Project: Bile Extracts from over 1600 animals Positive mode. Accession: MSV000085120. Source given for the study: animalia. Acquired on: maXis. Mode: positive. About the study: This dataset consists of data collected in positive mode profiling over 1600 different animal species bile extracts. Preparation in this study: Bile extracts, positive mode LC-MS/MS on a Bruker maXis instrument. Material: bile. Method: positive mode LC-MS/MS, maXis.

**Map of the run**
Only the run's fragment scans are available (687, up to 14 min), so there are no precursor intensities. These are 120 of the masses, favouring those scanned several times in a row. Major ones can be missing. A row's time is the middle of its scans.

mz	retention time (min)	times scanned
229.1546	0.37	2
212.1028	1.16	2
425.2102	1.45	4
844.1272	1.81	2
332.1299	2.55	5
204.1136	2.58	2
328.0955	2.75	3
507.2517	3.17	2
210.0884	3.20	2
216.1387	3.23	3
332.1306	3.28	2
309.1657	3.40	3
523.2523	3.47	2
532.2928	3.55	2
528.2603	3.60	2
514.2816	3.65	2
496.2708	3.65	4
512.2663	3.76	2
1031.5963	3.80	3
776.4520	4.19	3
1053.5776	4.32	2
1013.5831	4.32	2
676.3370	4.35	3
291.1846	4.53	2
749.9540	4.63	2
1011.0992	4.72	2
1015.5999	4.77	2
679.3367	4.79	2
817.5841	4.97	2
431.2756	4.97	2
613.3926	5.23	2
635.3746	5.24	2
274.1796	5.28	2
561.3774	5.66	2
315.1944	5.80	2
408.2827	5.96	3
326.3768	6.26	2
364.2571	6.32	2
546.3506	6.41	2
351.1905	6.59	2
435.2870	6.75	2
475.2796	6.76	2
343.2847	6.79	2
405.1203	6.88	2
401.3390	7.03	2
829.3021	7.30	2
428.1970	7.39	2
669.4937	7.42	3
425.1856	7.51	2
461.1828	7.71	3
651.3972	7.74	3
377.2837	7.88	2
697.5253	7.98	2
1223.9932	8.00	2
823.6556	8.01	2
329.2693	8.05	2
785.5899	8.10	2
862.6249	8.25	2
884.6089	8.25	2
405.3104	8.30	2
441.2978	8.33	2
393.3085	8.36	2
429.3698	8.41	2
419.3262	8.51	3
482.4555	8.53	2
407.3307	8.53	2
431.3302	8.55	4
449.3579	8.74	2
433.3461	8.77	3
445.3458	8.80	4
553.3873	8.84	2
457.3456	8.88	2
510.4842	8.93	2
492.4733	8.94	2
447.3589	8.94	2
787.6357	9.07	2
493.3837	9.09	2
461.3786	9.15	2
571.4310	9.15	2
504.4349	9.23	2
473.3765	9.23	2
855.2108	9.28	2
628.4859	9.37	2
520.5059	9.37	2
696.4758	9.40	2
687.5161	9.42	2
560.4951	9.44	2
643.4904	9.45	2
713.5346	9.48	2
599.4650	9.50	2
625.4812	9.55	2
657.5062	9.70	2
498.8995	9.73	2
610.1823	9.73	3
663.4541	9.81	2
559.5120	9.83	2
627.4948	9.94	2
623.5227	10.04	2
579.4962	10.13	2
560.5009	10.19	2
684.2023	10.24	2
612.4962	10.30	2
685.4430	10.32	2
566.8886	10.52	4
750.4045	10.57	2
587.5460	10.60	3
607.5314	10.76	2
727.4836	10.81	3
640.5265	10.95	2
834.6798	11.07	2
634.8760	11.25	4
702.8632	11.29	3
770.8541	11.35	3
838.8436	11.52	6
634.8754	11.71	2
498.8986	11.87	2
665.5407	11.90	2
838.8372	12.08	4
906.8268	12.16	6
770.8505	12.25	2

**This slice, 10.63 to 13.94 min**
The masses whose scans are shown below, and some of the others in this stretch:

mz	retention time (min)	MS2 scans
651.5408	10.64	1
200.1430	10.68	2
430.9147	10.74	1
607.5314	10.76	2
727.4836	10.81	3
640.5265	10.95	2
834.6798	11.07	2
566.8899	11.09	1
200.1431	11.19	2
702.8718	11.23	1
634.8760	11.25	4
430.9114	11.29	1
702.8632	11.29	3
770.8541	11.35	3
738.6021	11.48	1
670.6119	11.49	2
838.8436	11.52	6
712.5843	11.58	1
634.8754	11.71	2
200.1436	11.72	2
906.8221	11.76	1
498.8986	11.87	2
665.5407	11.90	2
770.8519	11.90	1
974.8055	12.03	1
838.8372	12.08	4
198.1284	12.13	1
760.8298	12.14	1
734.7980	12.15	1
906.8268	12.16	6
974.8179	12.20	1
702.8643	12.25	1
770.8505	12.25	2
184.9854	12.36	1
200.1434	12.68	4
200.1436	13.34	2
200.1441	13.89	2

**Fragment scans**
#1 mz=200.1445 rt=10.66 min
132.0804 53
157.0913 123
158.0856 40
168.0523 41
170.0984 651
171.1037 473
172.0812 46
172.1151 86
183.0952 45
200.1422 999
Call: Best ion formula, uncertain: C14H18N+. A better scan would help confirm this.

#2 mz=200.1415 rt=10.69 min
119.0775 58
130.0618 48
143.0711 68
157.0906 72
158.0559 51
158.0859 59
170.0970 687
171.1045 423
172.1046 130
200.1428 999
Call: Likely formula C14H17N ([M+H]+, ion C14H18N+). A better scan would help confirm this. (p = 0.78)

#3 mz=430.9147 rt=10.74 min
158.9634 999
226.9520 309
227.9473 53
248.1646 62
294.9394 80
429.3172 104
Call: Reads as salt cluster ion. (p = 0.80)

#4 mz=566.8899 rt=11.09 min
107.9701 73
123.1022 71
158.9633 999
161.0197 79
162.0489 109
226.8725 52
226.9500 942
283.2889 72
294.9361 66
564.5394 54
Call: Reads as salt cluster ion. (p = 0.80)

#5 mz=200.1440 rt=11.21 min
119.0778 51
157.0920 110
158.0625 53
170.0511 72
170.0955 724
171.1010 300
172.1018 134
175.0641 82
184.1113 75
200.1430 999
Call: Best ion formula, uncertain: C14H18N+. This spectrum alone may not be enough to confirm it. (p = 0.59)

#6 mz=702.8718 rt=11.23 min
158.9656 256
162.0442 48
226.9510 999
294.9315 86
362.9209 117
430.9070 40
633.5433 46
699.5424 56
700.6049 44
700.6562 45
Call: Likely salt cluster ion: C10O10F15Na6+. (p = 0.64)

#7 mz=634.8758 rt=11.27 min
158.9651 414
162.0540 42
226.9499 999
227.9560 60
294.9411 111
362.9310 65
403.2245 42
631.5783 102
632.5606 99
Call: Reads as salt cluster ion. (p = 0.80)

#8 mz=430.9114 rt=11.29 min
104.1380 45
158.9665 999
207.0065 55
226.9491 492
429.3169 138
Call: Reads as salt cluster ion. A better scan would help confirm this. (p = 0.78)

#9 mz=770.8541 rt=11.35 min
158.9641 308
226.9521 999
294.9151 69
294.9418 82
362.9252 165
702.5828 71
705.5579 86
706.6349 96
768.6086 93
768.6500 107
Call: Reads as salt cluster ion. A better scan would help confirm this. (p = 0.87)

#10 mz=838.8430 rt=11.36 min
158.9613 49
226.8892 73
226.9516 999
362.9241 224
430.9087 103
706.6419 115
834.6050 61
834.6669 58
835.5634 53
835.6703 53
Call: Reads as salt cluster ion. (p = 0.89)

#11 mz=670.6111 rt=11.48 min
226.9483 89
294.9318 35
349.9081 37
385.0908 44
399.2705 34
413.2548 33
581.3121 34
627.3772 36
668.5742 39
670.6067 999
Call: Best ion formula, uncertain: C42H81NNaO3+. Another ion of the same compound would help confirm this.

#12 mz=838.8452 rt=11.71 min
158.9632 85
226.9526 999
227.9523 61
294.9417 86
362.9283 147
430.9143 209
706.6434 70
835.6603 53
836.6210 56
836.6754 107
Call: Likely salt cluster ion: C12H8O20F6Na11+. (p = 0.89)

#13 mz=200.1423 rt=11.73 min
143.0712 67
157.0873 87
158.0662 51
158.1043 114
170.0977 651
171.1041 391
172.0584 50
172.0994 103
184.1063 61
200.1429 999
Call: Best ion formula, uncertain: C14H18N+. (p = 0.53).
Structure candidates for C14H17N [M+H]+, most likely first:
6% 6-butan-2-yl-2-methylquinoline, CCC(C)c1ccc2nc(C)ccc2c1
6% 2-butan-2-yl-4-methylquinoline, CCC(C)c1cc(C)c2ccccc2n1
88% not listed

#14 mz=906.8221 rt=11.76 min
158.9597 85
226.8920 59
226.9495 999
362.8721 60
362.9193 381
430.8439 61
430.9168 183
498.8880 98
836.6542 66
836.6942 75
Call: Reads as salt cluster ion. A better scan would help confirm this. (p = 0.88)

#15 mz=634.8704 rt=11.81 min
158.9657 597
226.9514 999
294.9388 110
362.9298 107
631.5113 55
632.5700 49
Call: Reads as inorganic or metal-containing ion. (p = 0.80)

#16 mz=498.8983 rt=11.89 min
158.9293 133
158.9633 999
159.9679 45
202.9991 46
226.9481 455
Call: Reads as salt cluster ion. (p = 0.80)

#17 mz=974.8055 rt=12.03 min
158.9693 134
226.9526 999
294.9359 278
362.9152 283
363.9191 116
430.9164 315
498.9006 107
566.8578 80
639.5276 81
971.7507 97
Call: Likely salt cluster ion: C14H14O28Na15+. (p = 0.67)

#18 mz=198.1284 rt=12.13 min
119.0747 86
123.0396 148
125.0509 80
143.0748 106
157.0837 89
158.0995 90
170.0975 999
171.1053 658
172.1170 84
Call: Candidate ion formulas, none certain: C14H16N+, score 0.71. Top candidate: [M+H]+ of C14H15N. Precursor loses C2H4 to 170.0975.

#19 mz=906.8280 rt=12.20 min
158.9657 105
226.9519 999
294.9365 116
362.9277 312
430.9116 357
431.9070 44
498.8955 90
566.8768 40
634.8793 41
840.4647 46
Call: Reads as salt cluster ion. (p = 0.90)

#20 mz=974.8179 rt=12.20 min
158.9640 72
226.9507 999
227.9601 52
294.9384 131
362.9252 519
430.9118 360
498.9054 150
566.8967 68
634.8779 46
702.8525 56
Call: Reads as salt cluster ion. (p = 0.65)

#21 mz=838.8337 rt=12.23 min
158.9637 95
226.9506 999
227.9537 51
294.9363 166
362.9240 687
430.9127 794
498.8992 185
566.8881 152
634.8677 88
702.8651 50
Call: Reads as salt cluster ion. (p = 0.89)

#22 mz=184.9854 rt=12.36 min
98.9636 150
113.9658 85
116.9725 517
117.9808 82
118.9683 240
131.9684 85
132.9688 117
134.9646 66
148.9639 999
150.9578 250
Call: Reads as inorganic or metal-containing ion. (p = 0.80)

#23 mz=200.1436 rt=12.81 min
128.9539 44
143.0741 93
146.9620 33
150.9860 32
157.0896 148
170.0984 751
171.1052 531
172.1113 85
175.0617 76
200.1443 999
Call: The ion is C14H18N+. A better scan would help confirm this.

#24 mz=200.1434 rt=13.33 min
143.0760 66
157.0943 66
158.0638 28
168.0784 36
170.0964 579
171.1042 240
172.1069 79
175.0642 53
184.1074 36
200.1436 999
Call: Likely formula C14H17N ([M+H]+, ion C14H18N+). (p = 0.87)

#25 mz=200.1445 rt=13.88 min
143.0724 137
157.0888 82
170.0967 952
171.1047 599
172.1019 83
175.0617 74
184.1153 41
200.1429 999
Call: Likely formula C14H17N ([M+H]+, ion C14H18N+). (p = 0.97) Class: Quinolines and derivatives.

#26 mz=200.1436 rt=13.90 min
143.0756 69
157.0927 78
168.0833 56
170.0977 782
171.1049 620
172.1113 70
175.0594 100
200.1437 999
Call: Best ion formula, uncertain: C14H18N+. A better scan would help confirm this. (p = 0.78)

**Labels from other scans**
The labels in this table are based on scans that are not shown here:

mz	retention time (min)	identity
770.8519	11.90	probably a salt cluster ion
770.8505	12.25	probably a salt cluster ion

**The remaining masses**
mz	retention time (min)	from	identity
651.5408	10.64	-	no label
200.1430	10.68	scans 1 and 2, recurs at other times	probably C14H17N [M+H]+ (perhaps background, or a peak's tail)
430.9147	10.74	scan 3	probably a salt cluster ion
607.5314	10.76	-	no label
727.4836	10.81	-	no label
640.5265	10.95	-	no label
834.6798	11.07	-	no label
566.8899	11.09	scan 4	probably a salt cluster ion
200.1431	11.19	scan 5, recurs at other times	tentatively C14H18N+ (perhaps background, or a peak's tail)
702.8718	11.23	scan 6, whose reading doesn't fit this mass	no label
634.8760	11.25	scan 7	probably a salt cluster ion
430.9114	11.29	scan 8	probably a salt cluster ion
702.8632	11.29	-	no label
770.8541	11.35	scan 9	probably a salt cluster ion
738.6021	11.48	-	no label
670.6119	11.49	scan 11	tentatively C42H81NNaO3+
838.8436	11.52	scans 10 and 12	probably a salt cluster ion
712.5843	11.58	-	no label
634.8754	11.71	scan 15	probably an inorganic or metal-containing ion
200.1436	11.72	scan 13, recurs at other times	tentatively C14H18N+ (perhaps background, or a peak's tail)
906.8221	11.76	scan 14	probably a salt cluster ion
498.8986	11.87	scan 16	probably a salt cluster ion
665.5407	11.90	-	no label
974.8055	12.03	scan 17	probably a salt cluster ion
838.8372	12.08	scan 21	probably a salt cluster ion
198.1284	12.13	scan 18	no label
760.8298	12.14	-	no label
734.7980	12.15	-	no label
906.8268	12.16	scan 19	probably a salt cluster ion
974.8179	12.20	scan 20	probably a salt cluster ion
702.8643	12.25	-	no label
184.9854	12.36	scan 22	probably an inorganic or metal-containing ion
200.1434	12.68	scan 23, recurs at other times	probably C14H18N+ (perhaps background, or a peak's tail)
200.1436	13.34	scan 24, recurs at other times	probably C14H17N [M+H]+ (perhaps background, or a peak's tail)
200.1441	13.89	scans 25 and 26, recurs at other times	probably C14H17N [M+H]+ (perhaps background, or a peak's tail)